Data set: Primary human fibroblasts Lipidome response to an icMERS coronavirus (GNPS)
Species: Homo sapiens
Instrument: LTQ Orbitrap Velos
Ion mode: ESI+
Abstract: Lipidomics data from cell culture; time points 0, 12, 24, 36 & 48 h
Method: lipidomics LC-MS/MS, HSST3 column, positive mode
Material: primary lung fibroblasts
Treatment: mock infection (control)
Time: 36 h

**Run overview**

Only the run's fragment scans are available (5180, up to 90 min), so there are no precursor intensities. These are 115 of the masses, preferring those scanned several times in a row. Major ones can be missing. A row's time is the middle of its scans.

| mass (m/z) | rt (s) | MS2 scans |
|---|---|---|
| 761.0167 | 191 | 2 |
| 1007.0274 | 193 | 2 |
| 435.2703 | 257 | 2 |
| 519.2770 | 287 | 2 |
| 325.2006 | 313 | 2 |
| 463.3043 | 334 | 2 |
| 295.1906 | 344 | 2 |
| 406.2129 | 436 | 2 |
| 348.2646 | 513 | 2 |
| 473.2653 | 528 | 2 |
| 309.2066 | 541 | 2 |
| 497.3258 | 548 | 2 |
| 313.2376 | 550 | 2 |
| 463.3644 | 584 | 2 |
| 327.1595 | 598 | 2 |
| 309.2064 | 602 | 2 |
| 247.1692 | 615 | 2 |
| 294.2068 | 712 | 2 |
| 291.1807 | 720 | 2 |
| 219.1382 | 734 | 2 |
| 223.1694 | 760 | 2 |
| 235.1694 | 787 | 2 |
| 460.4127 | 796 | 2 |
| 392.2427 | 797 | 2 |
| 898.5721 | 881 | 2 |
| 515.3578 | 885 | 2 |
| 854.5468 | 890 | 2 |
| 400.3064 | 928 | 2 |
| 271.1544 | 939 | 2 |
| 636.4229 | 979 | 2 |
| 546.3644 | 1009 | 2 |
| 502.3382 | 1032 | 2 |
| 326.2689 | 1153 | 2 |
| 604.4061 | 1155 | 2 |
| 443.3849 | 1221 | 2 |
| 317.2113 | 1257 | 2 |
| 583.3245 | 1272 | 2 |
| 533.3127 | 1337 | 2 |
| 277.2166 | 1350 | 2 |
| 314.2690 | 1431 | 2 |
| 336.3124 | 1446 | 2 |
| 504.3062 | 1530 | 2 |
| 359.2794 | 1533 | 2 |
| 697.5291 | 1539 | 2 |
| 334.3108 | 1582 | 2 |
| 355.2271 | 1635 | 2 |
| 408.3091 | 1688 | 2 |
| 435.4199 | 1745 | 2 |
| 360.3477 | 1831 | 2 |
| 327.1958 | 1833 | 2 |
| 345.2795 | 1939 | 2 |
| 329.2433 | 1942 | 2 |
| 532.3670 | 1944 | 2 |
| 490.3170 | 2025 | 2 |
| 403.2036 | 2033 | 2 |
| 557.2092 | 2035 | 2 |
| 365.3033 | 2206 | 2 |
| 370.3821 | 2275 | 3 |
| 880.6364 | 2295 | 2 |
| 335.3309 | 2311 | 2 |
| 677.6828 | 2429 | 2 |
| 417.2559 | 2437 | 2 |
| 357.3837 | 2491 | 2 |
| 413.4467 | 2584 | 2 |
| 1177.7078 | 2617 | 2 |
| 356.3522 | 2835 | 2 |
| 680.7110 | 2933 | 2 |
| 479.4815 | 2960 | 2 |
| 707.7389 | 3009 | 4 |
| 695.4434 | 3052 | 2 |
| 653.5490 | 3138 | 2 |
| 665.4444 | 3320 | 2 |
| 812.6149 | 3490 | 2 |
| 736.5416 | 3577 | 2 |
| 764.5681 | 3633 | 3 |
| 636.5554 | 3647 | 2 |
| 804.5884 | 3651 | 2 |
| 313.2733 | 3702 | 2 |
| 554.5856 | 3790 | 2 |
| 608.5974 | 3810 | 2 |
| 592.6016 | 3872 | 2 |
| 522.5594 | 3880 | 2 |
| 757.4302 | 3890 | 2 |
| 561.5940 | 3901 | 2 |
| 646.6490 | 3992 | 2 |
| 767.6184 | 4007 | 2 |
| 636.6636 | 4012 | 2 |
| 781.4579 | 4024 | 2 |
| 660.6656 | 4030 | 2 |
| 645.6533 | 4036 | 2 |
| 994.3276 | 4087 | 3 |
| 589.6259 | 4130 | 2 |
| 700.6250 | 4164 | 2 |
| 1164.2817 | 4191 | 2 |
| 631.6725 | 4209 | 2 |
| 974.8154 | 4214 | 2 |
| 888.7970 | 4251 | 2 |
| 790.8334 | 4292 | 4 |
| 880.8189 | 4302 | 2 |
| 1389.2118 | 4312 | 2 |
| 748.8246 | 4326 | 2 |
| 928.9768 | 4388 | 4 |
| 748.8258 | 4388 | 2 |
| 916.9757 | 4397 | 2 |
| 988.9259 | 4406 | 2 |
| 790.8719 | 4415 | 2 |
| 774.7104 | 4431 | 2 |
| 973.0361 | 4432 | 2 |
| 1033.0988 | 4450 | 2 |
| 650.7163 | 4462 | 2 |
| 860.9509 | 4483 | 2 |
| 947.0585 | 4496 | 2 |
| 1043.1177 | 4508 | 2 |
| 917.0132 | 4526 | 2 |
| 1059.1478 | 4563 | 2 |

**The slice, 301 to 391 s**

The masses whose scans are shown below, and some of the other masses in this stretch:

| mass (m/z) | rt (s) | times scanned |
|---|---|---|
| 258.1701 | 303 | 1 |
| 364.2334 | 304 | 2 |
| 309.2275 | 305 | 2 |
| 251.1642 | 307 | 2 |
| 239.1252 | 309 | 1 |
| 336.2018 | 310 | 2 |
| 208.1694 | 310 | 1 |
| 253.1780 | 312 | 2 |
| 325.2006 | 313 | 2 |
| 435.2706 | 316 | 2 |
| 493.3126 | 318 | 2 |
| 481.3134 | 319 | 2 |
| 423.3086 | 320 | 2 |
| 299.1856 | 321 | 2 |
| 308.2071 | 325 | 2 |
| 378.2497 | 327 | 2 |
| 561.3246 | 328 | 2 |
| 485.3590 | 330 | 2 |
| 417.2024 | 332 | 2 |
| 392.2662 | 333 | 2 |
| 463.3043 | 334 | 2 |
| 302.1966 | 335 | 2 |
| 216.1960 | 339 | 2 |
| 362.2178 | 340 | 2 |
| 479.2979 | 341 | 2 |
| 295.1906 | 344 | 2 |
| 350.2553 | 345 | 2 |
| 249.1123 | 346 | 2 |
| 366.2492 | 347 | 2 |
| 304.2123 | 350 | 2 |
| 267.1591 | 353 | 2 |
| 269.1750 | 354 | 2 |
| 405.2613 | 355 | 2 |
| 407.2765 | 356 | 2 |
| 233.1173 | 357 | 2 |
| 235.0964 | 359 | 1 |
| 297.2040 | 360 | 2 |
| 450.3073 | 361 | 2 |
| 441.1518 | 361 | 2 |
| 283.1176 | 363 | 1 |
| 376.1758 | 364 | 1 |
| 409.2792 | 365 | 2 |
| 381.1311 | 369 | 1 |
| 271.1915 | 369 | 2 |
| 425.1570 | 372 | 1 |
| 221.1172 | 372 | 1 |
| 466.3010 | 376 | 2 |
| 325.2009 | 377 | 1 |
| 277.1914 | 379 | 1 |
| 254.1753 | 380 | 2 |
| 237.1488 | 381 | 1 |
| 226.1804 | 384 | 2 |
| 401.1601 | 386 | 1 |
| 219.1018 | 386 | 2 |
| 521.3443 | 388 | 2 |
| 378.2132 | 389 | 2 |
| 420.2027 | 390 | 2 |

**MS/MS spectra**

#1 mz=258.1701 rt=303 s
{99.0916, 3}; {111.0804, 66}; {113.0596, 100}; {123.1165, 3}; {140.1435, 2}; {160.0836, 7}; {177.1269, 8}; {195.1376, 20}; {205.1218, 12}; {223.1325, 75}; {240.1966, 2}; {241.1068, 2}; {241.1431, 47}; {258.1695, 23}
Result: Composition C13H24NO4+; not identified further. (p = 1.00).
Peak formulas, by exact mass: 111.0804 C7H11O+ (loss of C6H13NO3); 113.0596 C6H9O2+ (loss of C7H15NO2); 177.1269 C12H17O+; 195.1376 C12H19O2+ (loss of CH5NO2); 205.1218 C13H17O2+ (loss of 2 H2O + NH3); 223.1325 C13H19O3+ (loss of H2O + NH3); 241.1431 C13H21O4+ (loss of NH3); 258.1695 C13H24NO4+ (precursor)

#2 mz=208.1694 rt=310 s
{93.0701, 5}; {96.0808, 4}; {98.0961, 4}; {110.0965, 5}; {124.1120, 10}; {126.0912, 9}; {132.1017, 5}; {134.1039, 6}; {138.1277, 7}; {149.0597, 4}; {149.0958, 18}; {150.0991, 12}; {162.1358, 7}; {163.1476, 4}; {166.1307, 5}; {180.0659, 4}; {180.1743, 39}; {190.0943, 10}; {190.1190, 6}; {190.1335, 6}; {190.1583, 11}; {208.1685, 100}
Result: Composition C13H22NO+; not identified further. (p = 0.93).
Peak formulas, by exact mass: 93.0701 C7H9+ (loss of C6H13NO); 96.0808 C6H10N+ (loss of C7H12O); 98.0961 C6H12N+ (loss of C7H10O); 110.0965 C7H12N+ (loss of C6H10O); 124.1120 C8H14N+ (loss of C5H8O); 126.0912 C7H12NO+ (loss of C6H10); 138.1277 C9H16N+ (loss of C4H6O); 149.0958 C10H13O+ (loss of C3H9N); 163.1476 C12H19+ (loss of CH3NO); 180.1743 C12H22N+ (loss of CO); 190.1583 C13H20N+ (loss of H2O); 208.1685 C13H22NO+ (precursor)

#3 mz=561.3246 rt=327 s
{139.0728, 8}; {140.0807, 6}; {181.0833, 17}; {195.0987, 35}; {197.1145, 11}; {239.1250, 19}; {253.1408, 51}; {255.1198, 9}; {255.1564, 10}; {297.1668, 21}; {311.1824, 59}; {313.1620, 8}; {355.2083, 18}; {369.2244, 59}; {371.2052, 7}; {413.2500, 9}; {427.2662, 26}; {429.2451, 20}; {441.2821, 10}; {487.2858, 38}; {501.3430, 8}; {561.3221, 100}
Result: Best ion formula, uncertain: C26H50NaO11+. (p = 0.59).
Peak formulas, by exact mass: 139.0728 C6H12NaO2+; 181.0833 C8H14NaO3+; 195.0987 C9H16NaO3+; 197.1145 C9H18NaO3+; 239.1250 C11H20NaO4+; 253.1408 C12H22NaO4+; 255.1198 C11H20NaO5+; 255.1564 C12H24NaO4+; 297.1668 C14H26NaO5+; 311.1824 C15H28NaO5+; 313.1620 C14H26NaO6+; 355.2083 C17H32NaO6+; 369.2244 C18H34NaO6+ (loss of C8H16O5); 371.2052 C17H32NaO7+ (loss of C9H18O4); 413.2500 C20H38NaO7+ (loss of C6H12O4); 429.2451 C20H38NaO8+ (loss of C6H12O3); 487.2858 C23H44NaO9+ (loss of C3H6O2); 561.3221 C26H50NaO11+ (precursor)

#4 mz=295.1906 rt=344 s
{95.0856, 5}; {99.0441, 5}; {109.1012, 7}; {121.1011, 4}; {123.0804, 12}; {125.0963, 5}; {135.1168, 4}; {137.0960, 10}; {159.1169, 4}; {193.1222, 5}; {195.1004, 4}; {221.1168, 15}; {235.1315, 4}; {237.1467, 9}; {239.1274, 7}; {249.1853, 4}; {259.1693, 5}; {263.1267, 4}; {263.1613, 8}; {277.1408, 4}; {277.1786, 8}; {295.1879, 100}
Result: Composition C17H27O4+; not identified further. (p = 0.99).
Peak formulas, by exact mass: 95.0856 C7H11+; 99.0441 C5H7O2+ (loss of C12H20O2); 109.1012 C8H13+ (loss of C9H14O4); 121.1011 C9H13+ (loss of C8H14O4); 123.0804 C8H11O+ (loss of C9H16O3); 125.0963 C8H13O+ (loss of C9H14O3); 135.1168 C10H15+ (loss of C7H12O4); 137.0960 C9H13O+ (loss of C8H14O3); 159.1169 C12H15+ (loss of C5H12O4); 193.1222 C12H17O2+ (loss of C5H10O2); 195.1004 C11H15O3+ (loss of C6H12O); 221.1168 C13H17O3+ (loss of C4H10O); 235.1315 C14H19O3+ (loss of C3H8O); 237.1467 C14H21O3+ (loss of C3H6O); 239.1274 C13H19O4+ (loss of C4H8); 249.1853 C16H25O2+ (loss of CH2O2); 259.1693 C17H23O2+ (loss of 2 H2O); 277.1786 C17H25O3+ (loss of H2O); 295.1879 C17H27O4+ (precursor)

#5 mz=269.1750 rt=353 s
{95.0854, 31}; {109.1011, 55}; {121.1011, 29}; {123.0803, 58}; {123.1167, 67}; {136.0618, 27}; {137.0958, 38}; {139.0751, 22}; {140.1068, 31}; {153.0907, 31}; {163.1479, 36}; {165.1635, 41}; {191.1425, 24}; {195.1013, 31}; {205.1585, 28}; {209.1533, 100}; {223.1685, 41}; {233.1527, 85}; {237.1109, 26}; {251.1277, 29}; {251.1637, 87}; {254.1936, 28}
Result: Composition C15H25O4+; not identified further. (p = 0.99).
Peak formulas, by exact mass: 95.0854 C7H11+ (loss of C8H14O4); 109.1011 C8H13+ (loss of C7H12O4); 121.1011 C9H13+ (loss of C6H12O4); 123.0803 C8H11O+ (loss of C7H14O3); 123.1167 C9H15+ (loss of C6H10O4); 137.0958 C9H13O+ (loss of C6H12O3); 139.0751 C8H11O2+ (loss of C7H14O2); 153.0907 C9H13O2+ (loss of C6H12O2); 163.1479 C12H19+ (loss of C3H6O4); 165.1635 C12H21+ (loss of C3H4O4); 191.1425 C13H19O+ (loss of C2H6O3); 195.1013 C11H15O3+ (loss of C4H10O); 205.1585 C14H21O+ (loss of CH2O2 + H2O); 209.1533 C13H21O2+ (loss of C2H4O2); 223.1685 C14H23O2+ (loss of CH2O2); 233.1527 C15H21O2+ (loss of 2 H2O); 251.1637 C15H23O3+ (loss of H2O)

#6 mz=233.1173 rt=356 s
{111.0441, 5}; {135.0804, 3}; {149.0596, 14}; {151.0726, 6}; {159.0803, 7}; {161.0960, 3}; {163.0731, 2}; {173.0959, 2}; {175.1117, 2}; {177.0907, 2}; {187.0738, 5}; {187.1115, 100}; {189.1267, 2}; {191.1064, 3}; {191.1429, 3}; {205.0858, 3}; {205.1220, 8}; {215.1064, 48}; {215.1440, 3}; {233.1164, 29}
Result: Composition C14H17O3+; not identified further. (p = 0.99).
Peak formulas, by exact mass: 111.0441 C6H7O2+ (loss of C8H10O); 149.0596 C9H9O2+ (loss of C5H8O); 159.0803 C11H11O+ (loss of C3H6O2); 187.1115 C13H15O+ (loss of CH2O2); 205.1220 C13H17O2+ (loss of CO); 215.1064 C14H15O2+ (loss of H2O); 233.1164 C14H17O3+ (precursor)

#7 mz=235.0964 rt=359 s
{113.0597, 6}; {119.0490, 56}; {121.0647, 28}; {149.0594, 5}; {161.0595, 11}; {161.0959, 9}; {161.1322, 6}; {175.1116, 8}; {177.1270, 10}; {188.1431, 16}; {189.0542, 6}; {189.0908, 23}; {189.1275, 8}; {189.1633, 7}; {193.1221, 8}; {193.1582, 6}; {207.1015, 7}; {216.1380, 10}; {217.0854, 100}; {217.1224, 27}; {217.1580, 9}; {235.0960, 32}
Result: Ion C13H15O4+, likely [M+H]+ of C13H14O4; structure open. (p = 0.93).
Peak formulas, by exact mass: 113.0597 C6H9O2+ (loss of C7H6O2); 119.0490 C8H7O+ (loss of C5H8O3); 121.0647 C8H9O+ (loss of C5H6O3); 149.0594 C9H9O2+ (loss of C4H6O2); 161.0595 C10H9O2+ (loss of C3H6O2); 161.0959 C11H13O+ (loss of C2H2O3); 189.0542 C11H9O3+ (loss of C2H6O); 189.0908 C12H13O2+ (loss of CH2O2); 207.1015 C12H15O3+ (loss of CO); 217.0854 C13H13O3+ (loss of H2O); 235.0960 C13H15O4+ (precursor)

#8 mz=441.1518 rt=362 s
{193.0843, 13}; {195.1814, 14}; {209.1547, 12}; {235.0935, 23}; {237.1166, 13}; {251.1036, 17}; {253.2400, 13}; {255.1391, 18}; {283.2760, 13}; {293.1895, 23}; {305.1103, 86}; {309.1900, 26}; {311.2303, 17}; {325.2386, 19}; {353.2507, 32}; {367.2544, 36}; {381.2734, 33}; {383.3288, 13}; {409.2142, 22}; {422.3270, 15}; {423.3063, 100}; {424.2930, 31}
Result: Composition C22H26NaO8+; not identified further. A better scan would help confirm this.

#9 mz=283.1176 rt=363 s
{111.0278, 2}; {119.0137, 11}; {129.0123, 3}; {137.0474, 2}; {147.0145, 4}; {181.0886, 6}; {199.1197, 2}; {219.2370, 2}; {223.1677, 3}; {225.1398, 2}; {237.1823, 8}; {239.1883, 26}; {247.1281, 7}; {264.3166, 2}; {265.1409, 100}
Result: Best ion formula, uncertain: C14H19O6+. A better scan would help confirm this. Much of the strong signal is not assigned to this ion.

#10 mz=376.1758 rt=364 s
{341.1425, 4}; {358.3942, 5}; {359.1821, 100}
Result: Best ion formula, uncertain: C20H26NO6+. Much of the strong signal is not assigned to this ion.

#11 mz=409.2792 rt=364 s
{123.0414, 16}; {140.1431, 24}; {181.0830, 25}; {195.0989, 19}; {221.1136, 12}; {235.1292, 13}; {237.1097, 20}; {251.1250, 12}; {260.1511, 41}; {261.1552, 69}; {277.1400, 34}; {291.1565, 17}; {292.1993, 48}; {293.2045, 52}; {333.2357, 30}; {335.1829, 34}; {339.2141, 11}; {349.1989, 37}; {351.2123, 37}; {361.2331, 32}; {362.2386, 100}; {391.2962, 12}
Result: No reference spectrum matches. Formula: undetermined. Low-mass fragments fit 140.1431 C9H18N+.

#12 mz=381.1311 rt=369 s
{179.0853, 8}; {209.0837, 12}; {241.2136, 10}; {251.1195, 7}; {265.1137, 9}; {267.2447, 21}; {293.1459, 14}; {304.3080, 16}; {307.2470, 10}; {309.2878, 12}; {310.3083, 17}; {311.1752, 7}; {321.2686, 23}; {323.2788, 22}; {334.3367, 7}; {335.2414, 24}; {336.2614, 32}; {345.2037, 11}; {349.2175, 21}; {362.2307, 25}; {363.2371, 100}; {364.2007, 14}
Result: Best ion formula, uncertain: C20H22NaO6+.

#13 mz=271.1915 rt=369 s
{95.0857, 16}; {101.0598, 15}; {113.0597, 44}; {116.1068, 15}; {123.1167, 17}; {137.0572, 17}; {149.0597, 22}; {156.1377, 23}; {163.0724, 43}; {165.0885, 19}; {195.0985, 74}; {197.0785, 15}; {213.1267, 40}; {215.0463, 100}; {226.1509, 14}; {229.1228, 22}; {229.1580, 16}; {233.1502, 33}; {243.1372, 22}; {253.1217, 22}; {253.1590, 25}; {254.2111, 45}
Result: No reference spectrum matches. Formula: undetermined. Low-mass fragments fit 123.1167 C9H15+, 95.0857 C7H11+.

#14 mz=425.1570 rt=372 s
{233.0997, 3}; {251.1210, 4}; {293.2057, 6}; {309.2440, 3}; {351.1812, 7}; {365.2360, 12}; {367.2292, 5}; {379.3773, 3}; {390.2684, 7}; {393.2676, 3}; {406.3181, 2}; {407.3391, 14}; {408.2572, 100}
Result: Best ion formula, uncertain: C22H26NaO7+. Another ion of the same compound would help confirm this. Much of the strong signal is not assigned to this ion.

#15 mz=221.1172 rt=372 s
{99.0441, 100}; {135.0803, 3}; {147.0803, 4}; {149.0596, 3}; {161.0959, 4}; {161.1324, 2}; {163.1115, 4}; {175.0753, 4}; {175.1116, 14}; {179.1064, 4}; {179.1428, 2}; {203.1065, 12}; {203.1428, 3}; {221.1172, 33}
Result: Ion C13H17O3+, likely [M+H]+ of C13H16O3; structure open. (p = 0.97).
Peak formulas, by exact mass: 99.0441 C5H7O2+ (loss of C8H10O); 147.0803 C10H11O+ (loss of C3H6O2); 163.1115 C11H15O+ (loss of C2H2O2); 175.0753 C11H11O2+ (loss of C2H6O); 175.1116 C12H15O+ (loss of CH2O2); 203.1065 C13H15O2+ (loss of H2O); 221.1172 C13H17O3+ (precursor)
Ranked candidates for C13H16O3 [M+H]+: 5-(4-ethoxyphenyl)-5-methyloxolan-2-one, CCOc1ccc(C2(C)CCC(=O)O2)cc1, p=0.10; 1-(4-ethoxyphenyl)pentane-1,4-dione, CCOc1ccc(C(=O)CCC(C)=O)cc1, p=0.04; other, p=0.86

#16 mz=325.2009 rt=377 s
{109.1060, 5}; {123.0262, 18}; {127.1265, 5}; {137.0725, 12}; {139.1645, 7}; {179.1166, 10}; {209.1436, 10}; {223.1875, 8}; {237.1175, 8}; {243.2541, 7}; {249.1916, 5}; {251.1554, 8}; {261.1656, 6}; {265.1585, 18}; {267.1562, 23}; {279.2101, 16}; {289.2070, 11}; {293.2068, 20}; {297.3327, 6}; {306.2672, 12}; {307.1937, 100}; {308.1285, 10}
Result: Best ion formula, uncertain: C18H29O5+. A better scan would help confirm this.

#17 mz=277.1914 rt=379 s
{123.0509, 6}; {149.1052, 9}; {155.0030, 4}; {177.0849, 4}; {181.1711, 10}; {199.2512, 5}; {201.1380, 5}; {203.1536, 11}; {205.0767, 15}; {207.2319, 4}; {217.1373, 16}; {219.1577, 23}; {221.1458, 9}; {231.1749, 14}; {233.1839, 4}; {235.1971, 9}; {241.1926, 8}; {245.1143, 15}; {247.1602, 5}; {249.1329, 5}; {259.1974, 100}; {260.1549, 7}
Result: Best ion formula, uncertain: C16H25N2O2+. A better scan would help confirm this. Much of the strong signal is not assigned to this ion.

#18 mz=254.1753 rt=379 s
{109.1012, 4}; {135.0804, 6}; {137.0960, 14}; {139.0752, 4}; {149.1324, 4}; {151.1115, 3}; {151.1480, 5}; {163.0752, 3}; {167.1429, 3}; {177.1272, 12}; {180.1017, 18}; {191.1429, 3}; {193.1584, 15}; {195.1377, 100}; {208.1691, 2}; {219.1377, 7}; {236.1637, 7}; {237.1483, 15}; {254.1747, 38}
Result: Composition C14H24NO3+; not identified further. (p = 0.99).
Peak formulas, by exact mass: 109.1012 C8H13+ (loss of C6H11NO3); 135.0804 C9H11O+ (loss of C5H13NO2); 137.0960 C9H13O+ (loss of C5H11NO2); 149.1324 C11H17+ (loss of C3H7NO3); 151.1480 C11H19+ (loss of C3H5NO3); 177.1272 C12H17O+ (loss of C2H7NO2); 180.1017 C10H14NO2+ (loss of C4H10O); 193.1584 C13H21O+ (loss of CH3NO2); 195.1377 C12H19O2+ (loss of C2H5NO); 219.1377 C14H19O2+ (loss of H2O + NH3); 236.1637 C14H22NO2+ (loss of H2O); 237.1483 C14H21O3+ (loss of NH3); 254.1747 C14H24NO3+ (precursor)

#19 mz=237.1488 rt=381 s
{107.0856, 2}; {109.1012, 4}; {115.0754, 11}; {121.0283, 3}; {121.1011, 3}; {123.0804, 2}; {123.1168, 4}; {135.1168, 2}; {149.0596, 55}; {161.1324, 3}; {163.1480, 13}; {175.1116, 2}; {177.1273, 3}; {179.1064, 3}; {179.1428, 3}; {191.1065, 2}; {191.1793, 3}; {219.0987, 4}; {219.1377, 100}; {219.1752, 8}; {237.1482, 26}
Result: Composition C14H21O3+; not identified further. (p = 1.00). Likely class: Organooxygen compounds.
Peak formulas, by exact mass: 115.0754 C6H11O2+ (loss of C8H10O); 149.0596 C9H9O2+ (loss of C5H12O); 163.1480 C12H19+ (loss of C2H2O3); 219.1377 C14H19O2+ (loss of H2O); 237.1482 C14H21O3+ (precursor)

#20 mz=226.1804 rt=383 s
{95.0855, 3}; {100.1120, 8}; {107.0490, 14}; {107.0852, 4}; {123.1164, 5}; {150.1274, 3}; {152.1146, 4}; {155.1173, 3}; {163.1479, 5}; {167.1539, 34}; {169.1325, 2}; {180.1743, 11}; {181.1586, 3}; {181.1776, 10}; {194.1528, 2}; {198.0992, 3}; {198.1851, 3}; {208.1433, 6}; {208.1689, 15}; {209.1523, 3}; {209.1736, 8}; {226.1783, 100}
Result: Ion C13H24NO2+, likely [M+H]+ of C13H23NO2; structure open. (p = 0.76).
Peak formulas, by exact mass: 95.0855 C7H11+ (loss of C6H13NO2); 100.1120 C6H14N+ (loss of C7H10O2); 107.0490 C7H7O+; 107.0852 C8H11+ (loss of C5H13NO2); 123.1164 C9H15+ (loss of C4H9NO2); 150.1274 C10H16N+ (loss of C3H8O2); 163.1479 C12H19+ (loss of CH5NO2); 180.1743 C12H22N+ (loss of CH2O2); 181.1586 C12H21O+ (loss of CH3NO); 194.1528 C12H20NO+ (loss of CH4O); 198.1851 C12H24NO+ (loss of CO); 208.1689 C13H22NO+ (loss of H2O); 209.1523 C13H21O2+ (loss of NH3); 226.1783 C13H24NO2+ (precursor)

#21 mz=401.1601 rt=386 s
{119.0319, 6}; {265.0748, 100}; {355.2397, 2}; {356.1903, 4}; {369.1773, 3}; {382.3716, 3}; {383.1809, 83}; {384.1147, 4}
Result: Tentatively CCCOc1ccc(C2C3=C(Nc4nc(N)[nH]c(=O)c42)c2ccccc2C3=O)cc1 (C23H20N4O3, [M+H]+). (p = 0.66).
Ranked candidates for C23H20N4O3 [M+H]+: CCCOc1ccc(C2C3=C(Nc4nc(N)[nH]c(=O)c42)c2ccccc2C3=O)cc1, p=0.66; other, p=0.34

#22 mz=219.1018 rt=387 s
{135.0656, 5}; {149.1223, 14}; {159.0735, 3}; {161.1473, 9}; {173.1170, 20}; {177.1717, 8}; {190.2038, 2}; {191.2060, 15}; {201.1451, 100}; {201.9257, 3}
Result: Composition C13H15O3+; not identified further. A better scan would help confirm this. Much of the strong signal is not assigned to this ion.

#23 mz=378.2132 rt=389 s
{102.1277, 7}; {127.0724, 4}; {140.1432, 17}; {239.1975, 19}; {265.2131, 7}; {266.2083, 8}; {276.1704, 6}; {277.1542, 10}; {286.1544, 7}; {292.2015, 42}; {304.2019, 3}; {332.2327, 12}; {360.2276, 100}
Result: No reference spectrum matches. Formula: undetermined. Low-mass fragments fit 140.1432 C9H18N+, 102.1277 C6H16N+.

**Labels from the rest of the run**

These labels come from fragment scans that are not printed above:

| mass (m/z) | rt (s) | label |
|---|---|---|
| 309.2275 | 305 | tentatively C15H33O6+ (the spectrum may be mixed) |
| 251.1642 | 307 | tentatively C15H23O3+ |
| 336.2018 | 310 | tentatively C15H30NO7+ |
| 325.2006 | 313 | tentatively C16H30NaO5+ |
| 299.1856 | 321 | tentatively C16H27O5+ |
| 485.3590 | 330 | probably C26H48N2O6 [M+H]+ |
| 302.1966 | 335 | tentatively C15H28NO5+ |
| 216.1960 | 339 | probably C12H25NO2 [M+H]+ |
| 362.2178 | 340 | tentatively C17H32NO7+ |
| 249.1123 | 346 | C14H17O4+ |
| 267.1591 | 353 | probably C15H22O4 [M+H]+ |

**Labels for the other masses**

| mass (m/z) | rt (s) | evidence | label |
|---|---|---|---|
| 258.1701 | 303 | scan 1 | C13H24NO4+ |
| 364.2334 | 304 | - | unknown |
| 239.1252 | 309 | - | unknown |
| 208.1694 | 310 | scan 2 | C13H22NO+ |
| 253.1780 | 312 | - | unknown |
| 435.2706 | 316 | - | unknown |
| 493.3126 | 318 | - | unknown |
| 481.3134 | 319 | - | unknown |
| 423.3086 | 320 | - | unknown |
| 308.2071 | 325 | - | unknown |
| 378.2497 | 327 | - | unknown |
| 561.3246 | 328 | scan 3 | tentatively C26H50NaO11+ |
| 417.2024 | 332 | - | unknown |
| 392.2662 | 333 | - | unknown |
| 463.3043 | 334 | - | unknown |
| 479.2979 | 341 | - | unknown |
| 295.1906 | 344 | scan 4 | C17H27O4+ |
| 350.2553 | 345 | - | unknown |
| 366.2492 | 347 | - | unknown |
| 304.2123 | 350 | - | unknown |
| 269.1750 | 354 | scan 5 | C15H25O4+ |
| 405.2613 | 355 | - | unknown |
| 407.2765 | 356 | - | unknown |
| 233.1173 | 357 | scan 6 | C14H17O3+ |
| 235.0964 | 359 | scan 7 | probably C13H14O4 [M+H]+ |
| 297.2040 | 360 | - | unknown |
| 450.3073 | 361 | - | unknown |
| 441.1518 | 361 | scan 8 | probably C22H26NaO8+ |
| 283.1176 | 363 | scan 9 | tentatively C14H19O6+ (the spectrum may be mixed) |
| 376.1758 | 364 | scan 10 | tentatively C20H26NO6+ (the spectrum may be mixed) |
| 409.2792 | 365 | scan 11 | unknown |
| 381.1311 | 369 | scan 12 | tentatively C20H22NaO6+ |
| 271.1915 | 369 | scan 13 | unknown |
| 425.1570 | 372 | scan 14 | tentatively C22H26NaO7+ (the spectrum may be mixed) |
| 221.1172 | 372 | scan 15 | probably C13H16O3 [M+H]+ |
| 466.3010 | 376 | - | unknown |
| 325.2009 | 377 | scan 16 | tentatively C18H29O5+ |
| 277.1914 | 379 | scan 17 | tentatively C16H25N2O2+ (the spectrum may be mixed) |
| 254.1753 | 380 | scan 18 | C14H24NO3+ |
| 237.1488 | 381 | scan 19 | C14H21O3+ |
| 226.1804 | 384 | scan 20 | probably C13H23NO2 [M+H]+ |
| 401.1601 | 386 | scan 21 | tentatively CCCOc1ccc(C2C3=C(Nc4nc(N)[nH]c(=O)c42)c2ccccc2C3=O)cc1, C23H20N4O3 [M+H]+ |
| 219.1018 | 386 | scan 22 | probably C13H15O3+ (the spectrum may be mixed) |
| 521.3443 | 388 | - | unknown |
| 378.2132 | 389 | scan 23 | unknown |
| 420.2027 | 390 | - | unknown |